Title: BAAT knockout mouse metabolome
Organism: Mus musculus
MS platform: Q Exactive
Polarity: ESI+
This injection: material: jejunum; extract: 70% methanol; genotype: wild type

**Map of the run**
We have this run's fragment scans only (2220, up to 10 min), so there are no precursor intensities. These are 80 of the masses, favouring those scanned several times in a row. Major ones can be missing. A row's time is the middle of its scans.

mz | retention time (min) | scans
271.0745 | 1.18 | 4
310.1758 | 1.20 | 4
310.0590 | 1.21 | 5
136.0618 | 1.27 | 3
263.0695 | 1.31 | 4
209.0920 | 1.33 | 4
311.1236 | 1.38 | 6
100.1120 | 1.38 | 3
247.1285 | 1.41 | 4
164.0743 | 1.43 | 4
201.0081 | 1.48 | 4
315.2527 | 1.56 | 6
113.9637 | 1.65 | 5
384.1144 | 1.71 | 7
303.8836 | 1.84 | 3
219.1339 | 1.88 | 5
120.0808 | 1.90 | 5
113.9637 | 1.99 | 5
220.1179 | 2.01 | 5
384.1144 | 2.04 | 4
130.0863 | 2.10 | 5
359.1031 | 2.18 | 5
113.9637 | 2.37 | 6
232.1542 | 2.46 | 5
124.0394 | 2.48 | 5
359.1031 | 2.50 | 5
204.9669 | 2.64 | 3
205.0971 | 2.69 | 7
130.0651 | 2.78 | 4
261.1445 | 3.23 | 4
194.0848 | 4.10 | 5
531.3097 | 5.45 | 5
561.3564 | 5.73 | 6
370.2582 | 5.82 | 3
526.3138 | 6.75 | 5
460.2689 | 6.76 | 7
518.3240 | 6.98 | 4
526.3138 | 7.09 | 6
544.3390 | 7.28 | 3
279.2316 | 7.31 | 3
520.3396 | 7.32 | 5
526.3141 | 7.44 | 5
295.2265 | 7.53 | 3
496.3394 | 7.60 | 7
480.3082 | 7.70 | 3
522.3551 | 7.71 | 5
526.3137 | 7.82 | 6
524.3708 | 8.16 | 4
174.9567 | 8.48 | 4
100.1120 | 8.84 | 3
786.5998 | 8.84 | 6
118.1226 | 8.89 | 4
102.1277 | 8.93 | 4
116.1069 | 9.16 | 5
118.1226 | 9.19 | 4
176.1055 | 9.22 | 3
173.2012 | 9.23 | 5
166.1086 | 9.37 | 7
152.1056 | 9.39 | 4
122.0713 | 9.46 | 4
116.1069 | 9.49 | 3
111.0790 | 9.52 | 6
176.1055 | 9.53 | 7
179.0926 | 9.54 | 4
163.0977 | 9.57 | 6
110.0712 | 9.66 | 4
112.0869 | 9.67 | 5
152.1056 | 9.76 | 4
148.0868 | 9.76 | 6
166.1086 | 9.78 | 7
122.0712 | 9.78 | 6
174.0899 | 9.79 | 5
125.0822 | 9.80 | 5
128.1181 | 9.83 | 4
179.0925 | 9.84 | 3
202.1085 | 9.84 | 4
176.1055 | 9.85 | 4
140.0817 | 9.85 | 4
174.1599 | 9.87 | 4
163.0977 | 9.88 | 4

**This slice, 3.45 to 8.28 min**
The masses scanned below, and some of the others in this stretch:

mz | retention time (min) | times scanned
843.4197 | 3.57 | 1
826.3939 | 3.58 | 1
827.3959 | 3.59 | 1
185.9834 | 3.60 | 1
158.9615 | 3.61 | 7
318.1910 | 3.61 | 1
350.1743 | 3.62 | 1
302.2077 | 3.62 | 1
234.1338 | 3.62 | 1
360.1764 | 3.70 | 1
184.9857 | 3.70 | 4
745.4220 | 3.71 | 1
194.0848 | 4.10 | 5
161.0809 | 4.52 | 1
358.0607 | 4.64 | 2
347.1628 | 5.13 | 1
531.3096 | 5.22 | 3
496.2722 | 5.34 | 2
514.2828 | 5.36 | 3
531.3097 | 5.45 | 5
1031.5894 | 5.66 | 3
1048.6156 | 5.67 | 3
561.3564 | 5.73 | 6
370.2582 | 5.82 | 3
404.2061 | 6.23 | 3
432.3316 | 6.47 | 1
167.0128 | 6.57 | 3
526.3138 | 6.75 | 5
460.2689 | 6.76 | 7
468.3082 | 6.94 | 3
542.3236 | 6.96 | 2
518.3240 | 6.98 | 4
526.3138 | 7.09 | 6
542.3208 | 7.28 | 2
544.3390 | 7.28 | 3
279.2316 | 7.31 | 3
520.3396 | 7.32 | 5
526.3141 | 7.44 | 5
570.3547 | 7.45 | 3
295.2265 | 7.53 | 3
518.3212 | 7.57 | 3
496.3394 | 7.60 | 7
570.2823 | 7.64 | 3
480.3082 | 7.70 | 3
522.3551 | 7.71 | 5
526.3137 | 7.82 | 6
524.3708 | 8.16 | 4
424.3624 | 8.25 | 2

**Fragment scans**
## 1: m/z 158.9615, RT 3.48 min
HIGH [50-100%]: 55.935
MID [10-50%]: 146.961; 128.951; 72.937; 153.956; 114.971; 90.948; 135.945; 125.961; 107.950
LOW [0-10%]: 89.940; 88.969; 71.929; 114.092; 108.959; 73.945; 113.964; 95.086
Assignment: Likely salt cluster ion.

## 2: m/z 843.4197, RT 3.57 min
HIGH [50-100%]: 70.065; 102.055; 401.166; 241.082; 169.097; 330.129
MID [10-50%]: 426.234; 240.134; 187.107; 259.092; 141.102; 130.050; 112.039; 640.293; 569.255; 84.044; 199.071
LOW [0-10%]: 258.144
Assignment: Ion formula probably C35H59N10O14+. This ion alone may not settle the call.
Peak formulas, by exact mass:
- 70.065: C4H8N+
- 84.044: C4H6NO+
- 102.055: C4H8NO2+
- 112.039: C5H6NO2+
- 130.050: C5H8NO3+
- 141.102: C7H13N2O+
- 169.097: C8H13N2O2+
- 187.107: C8H15N2O3+
- 199.071: C8H11N2O4+
- 240.134: C11H18N3O3+
- 241.082: C10H13N2O5+
- 258.144: C11H20N3O4+
- 259.092: C10H15N2O6+
- 330.129: C13H20N3O7+
- 640.293: C27H42N7O11+

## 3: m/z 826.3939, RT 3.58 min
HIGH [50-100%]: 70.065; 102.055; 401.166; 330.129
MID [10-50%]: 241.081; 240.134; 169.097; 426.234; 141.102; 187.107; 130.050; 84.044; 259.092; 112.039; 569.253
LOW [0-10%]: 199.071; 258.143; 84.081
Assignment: Ion C35H56N9O14+, likely [M+H]+ of C35H55N9O14; structure open.
Peak formulas, by exact mass:
- 70.065: C4H8N+
- 84.044: C4H6NO+
- 84.081: C5H10N+
- 102.055: C4H8NO2+
- 112.039: C5H6NO2+
- 130.050: C5H8NO3+
- 141.102: C7H13N2O+
- 169.097: C8H13N2O2+
- 187.107: C8H15N2O3+
- 199.071: C8H11N2O4+
- 240.134: C11H18N3O3+
- 241.081: C10H13N2O5+
- 259.092: C10H15N2O6+
- 330.129: C13H20N3O7+
Structure candidates for C35H55N9O14 [M+H]+, most likely first:
- CC(=O)NC(CO)C(=O)NC(CCC(=O)O)C(=O)NC(C)C(=O)NC(C)C(=O)N1CCCC1C(=O)NC(C)C(=O)NC(C)C(=O)N1CCCC1C(=O)NC(C)C(=O)O (in silico), p=0.21
- none of these, p=0.79

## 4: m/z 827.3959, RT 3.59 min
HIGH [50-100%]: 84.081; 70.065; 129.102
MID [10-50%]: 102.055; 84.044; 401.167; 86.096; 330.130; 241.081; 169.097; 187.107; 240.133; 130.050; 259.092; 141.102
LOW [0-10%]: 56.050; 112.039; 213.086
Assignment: Ion C35H56N9O14+, likely [M+H]+ of C35H55N9O14; structure open. The selected precursor is its M+1 isotope peak.

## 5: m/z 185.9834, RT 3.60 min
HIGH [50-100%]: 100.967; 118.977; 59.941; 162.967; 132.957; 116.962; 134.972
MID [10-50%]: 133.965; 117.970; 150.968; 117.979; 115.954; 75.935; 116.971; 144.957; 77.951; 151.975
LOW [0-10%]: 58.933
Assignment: Likely inorganic or metal-containing ion.

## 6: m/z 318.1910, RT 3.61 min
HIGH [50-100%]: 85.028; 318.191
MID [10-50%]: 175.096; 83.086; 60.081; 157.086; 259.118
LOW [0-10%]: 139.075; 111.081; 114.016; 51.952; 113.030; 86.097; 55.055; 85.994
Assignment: Tentatively the lipid CAR 8:1;O2 (C15H27NO6, [M+H]+).
Peak formulas, by exact mass:
- 55.055: C4H7+
- 60.081: C3H10N+
- 83.086: C6H11+
- 85.028: C4H5O2+
- 86.097: C5H12N+
- 111.081: C7H11O+
- 139.075: C8H11O2+
- 157.086: C8H13O3+
- 175.096: C8H15O4+
- 259.118: C12H19O6+ (loss of C3H9N)
- 318.191: precursor

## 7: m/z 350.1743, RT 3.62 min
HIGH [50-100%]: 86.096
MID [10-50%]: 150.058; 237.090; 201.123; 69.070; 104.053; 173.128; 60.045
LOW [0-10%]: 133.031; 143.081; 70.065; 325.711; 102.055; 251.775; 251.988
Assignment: Tentatively Ile-Ser-Met, CCC(C)C(N)C(=O)NC(CO)C(=O)NC(CCSC)C(=O)O or a related isomer (C14H27N3O5S, [M+H]+). Likely class: Polypeptides.
Peak formulas, by exact mass:
- 60.045: C2H6NO+
- 69.070: C5H9+
- 70.065: C4H8N+
- 86.096: C5H12N+
- 104.053: C4H10NS+
- 133.031: C5H9O2S+
- 143.081: C6H11N2O2+
- 150.058: C5H12NO2S+
- 173.128: C8H17N2O2+
- 201.123: C9H17N2O3+
- 237.090: C8H17N2O4S+

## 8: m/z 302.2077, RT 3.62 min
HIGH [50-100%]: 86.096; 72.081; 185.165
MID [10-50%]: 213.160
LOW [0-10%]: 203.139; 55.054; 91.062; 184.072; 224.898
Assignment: Tentatively Ile-Val-Ala, CCC(C)C(N)C(=O)NC(C(=O)NC(C)C(=O)O)C(C)C or a related isomer (C14H27N3O4, [M+H]+).
Peak formulas, by exact mass:
- 55.054: C4H7+
- 72.081: C4H10N+
- 86.096: C5H12N+
- 185.165: C10H21N2O+
- 203.139: C9H19N2O3+ (loss of C5H9NO)
- 213.160: C11H21N2O2+ (loss of C3H7NO2)
Structure candidates for C14H27N3O4 [M+H]+, most likely first:
- Ile-Val-Ala, CCC(C)C(N)C(=O)NC(C(=O)NC(C)C(=O)O)C(C)C, p=0.24
- Val-Ile-Ala, CCC(C)C(NC(=O)C(N)C(C)C)C(=O)NC(C)C(=O)O, p=0.04
- Leu-Val-Ala, CC(C)CC(N)C(=O)NC(C(=O)NC(C)C(=O)O)C(C)C, p=0.03
- none of these, p=0.69

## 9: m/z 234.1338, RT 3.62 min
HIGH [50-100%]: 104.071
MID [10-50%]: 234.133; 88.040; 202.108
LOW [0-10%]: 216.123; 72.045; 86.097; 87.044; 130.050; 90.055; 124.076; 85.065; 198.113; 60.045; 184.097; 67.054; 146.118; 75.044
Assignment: Tentatively Methyl pantothenate, COC(=O)CCNC(=O)C(O)C(C)(C)CO (C10H19NO5, [M+H]+). Likely class: Carboxylic acids and derivatives.
Peak formulas, by exact mass:
- 60.045: C2H6NO+
- 67.054: C5H7+
- 72.045: C3H6NO+
- 85.065: C5H9O+
- 86.097: C5H12N+
- 87.044: C4H7O2+
- 88.040: C3H6NO2+
- 90.055: C3H8NO2+
- 104.071: C4H10NO2+
- 124.076: C7H10NO+
- 130.050: C5H8NO3+
- 146.118: C7H16NO2+ (loss of C3H4O3)
- 184.097: C9H14NO3+
- 198.113: C10H16NO3+ (loss of 2 H2O)
- 202.108: C9H16NO4+ (loss of CH4O)
- 216.123: C10H18NO4+ (loss of H2O)
- 234.133: precursor
Structure candidates for C10H19NO5 [M+H]+, most likely first:
- Methyl pantothenate, COC(=O)CCNC(=O)C(O)C(C)(C)CO, p=0.64
- none of these, p=0.36

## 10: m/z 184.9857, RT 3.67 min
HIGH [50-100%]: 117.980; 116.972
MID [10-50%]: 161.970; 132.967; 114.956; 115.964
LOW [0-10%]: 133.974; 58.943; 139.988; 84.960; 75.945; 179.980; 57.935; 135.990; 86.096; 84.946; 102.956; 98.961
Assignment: Likely inorganic or metal-containing ion.

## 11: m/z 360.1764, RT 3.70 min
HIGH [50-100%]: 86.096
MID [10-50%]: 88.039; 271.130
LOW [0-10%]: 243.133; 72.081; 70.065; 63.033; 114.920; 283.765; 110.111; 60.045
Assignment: Candidate ion formulas, none certain: C15H26N3O7+, score 0.72. If right, neutral C15H25N3O7, [M+H]+. Assuming C15H26N3O7+: fragment formulas: 243.133 C11H19N2O4+, 88.039 C3H6NO2+, 86.096 C5H12N+, 72.081 C4H10N+, 70.065 C4H8N+. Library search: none.

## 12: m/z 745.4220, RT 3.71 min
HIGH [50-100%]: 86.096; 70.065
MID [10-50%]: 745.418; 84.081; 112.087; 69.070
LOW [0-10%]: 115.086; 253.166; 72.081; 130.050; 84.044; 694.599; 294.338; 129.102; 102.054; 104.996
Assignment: Ion formula probably C31H57N10O11+.
Peak formulas, by exact mass:
- 69.070: C5H9+
- 70.065: C4H8N+
- 72.081: C4H10N+
- 84.044: C4H6NO+
- 84.081: C5H10N+
- 86.096: C5H12N+
- 102.054: C4H8NO2+
- 112.087: C5H10N3+
- 115.086: C5H11N2O+
- 129.102: C6H13N2O+
- 130.050: C5H8NO3+
- 253.166: C12H21N4O2+
- 745.418: precursor

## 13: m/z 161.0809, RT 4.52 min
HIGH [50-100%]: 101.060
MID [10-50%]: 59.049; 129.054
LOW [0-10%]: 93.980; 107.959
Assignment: Ion C7H13O4+, likely [M+H]+ of C7H12O4; structure open.
Peak formulas, by exact mass:
- 59.049: C3H7O+
- 101.060: C5H9O2+ (loss of C2H4O2)
- 129.054: C6H9O3+ (loss of CH4O)
Structure candidates for C7H12O4 [M+H]+, most likely first:
- Dimethyl glutarate, COC(=O)CCCC(=O)OC, p=0.37
- Methyl hexanedioate, COC(=O)CCCCC(=O)O, p=0.04
- dimethyl 2-methylbutanedioate, COC(=O)CC(C)C(=O)OC, p=0.03
- none of these, p=0.56

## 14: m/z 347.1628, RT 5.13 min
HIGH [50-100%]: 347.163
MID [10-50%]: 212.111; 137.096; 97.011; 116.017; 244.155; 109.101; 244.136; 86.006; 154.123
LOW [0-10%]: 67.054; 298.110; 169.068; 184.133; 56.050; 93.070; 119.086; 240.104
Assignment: Formula C15H26N2O5S ([M+H]+), rings plus double bonds: 4. No structure assigned.
Peak formulas, by exact mass:
- 56.050: C3H6N+
- 67.054: C5H7+
- 86.006: C3H4NS+
- 93.070: C7H9+
- 97.011: C5H5S+
- 109.101: C8H13+
- 116.017: C4H6NOS+
- 119.086: C9H11+
- 137.096: C9H13O+
- 154.123: C9H16NO+
- 169.068: C9H13OS+
- 184.133: C10H18NO2+
- 212.111: C11H18NOS+
- 240.104: C12H18NO2S+
- 244.136: C12H22NO2S+
- 244.155: C12H22NO4+
- 298.110: C14H20NO4S+
- 347.163: precursor

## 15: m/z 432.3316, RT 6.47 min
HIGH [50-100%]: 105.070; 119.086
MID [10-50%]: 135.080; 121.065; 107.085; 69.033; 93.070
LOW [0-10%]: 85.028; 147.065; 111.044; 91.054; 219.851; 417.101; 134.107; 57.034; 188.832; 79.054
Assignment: Ion formula probably C23H46NO6+. This ion alone may not settle the call.
Peak formulas, by exact mass:
- 57.034: C3H5O+
- 69.033: C4H5O+
- 79.054: C6H7+
- 85.028: C4H5O2+
- 91.054: C7H7+
- 93.070: C7H9+
- 105.070: C8H9+
- 107.085: C8H11+
- 111.044: C6H7O2+
- 119.086: C9H11+
- 121.065: C8H9O+
- 135.080: C9H11O+
- 147.065: C6H11O4+

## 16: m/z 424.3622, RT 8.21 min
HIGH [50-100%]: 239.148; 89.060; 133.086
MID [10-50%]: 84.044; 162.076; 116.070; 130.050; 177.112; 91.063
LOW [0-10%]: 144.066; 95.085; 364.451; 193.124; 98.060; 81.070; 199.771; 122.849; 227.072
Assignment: The ion is C22H50NO6+. Likely class: Organooxygen compounds.
Peak formulas, by exact mass:
- 81.070: C6H9+
- 95.085: C7H11+
- 162.076: C6H12NO4+
- 239.148: C10H23O6+

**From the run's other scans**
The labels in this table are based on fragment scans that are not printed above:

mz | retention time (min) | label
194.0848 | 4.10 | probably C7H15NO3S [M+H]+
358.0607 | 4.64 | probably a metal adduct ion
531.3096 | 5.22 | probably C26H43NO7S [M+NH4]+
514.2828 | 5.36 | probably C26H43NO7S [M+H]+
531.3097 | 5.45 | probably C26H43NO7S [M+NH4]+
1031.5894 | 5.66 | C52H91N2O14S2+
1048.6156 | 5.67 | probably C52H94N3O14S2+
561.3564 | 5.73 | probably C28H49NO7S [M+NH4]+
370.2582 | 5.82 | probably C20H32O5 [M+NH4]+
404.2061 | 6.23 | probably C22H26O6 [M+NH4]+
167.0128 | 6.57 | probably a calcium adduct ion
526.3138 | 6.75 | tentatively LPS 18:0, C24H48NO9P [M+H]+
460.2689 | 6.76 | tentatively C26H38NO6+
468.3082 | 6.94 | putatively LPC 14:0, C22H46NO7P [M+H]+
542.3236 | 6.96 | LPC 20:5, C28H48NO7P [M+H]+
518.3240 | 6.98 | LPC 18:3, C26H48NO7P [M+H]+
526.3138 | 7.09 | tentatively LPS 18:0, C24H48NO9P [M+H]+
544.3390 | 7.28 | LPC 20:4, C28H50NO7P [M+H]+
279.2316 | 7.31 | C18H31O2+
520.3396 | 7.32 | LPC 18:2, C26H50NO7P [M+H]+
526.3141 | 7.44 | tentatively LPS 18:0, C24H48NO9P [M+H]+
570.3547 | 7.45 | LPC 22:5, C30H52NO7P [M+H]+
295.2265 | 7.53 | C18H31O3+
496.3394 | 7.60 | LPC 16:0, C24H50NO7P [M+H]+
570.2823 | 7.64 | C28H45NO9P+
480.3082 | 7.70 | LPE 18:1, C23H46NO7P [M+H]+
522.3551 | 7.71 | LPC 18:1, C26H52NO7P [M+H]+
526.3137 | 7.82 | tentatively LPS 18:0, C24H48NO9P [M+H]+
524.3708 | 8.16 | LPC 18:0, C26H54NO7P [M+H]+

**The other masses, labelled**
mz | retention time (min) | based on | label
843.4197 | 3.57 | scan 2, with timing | probably [M+NH4]+ of the molecule that gives 826.3939 (C35H55N9O14)
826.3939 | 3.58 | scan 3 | probably C35H55N9O14 [M+H]+
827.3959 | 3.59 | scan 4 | perhaps an isotope peak of C35H56N9O14+
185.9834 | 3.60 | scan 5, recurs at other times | probably an inorganic or metal-containing ion (perhaps background, or a peak's tail)
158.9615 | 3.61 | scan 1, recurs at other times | probably a salt cluster ion (perhaps background, or a peak's tail)
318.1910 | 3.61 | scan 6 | tentatively CAR 8:1;O2, C15H27NO6 [M+H]+
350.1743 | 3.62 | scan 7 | tentatively Ile-Ser-Met or an isomer, C14H27N3O5S [M+H]+
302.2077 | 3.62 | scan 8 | tentatively Ile-Val-Ala or an isomer, C14H27N3O4 [M+H]+
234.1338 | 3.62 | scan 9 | tentatively Methyl pantothenate, C10H19NO5 [M+H]+
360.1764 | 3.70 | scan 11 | not assigned
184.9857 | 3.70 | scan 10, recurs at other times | probably an inorganic or metal-containing ion (perhaps background, or a peak's tail)
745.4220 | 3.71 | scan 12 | tentatively C31H57N10O11+
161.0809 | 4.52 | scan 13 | probably C7H12O4 [M+H]+
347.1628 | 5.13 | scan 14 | probably C15H26N2O5S [M+H]+
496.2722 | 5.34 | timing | probably [M+H-H2O]+ of the molecule that gives 514.2828 (C26H43NO7S)
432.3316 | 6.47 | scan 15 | tentatively C23H46NO6+
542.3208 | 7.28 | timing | probably [M+Na]+ of the molecule that gives 520.3396 (LPC 18:2)
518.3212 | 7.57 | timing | probably [M+Na]+ of the molecule that gives 496.3394 (LPC 16:0)
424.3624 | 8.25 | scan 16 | C22H50NO6+, in a PEG-type series, so probably a contaminant

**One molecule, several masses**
- At 3.58 min, 2 masses probably come from one molecule, C35H55N9O14: 826.3939 [M+H]+ and 843.4197 [M+NH4]+.
- At 5.36 min, 2 masses probably come from one molecule, C26H43NO7S: 514.2828 [M+H]+ and 496.2722 [M+H-H2O]+.
- At 7.32 min, 2 masses probably come from one molecule, LPC 18:2 (C26H50NO7P): 520.3396 [M+H]+ and 542.3208 [M+Na]+.
- At 7.60 min, 2 masses probably come from one molecule, LPC 16:0 (C24H50NO7P): 496.3394 [M+H]+ and 518.3212 [M+Na]+.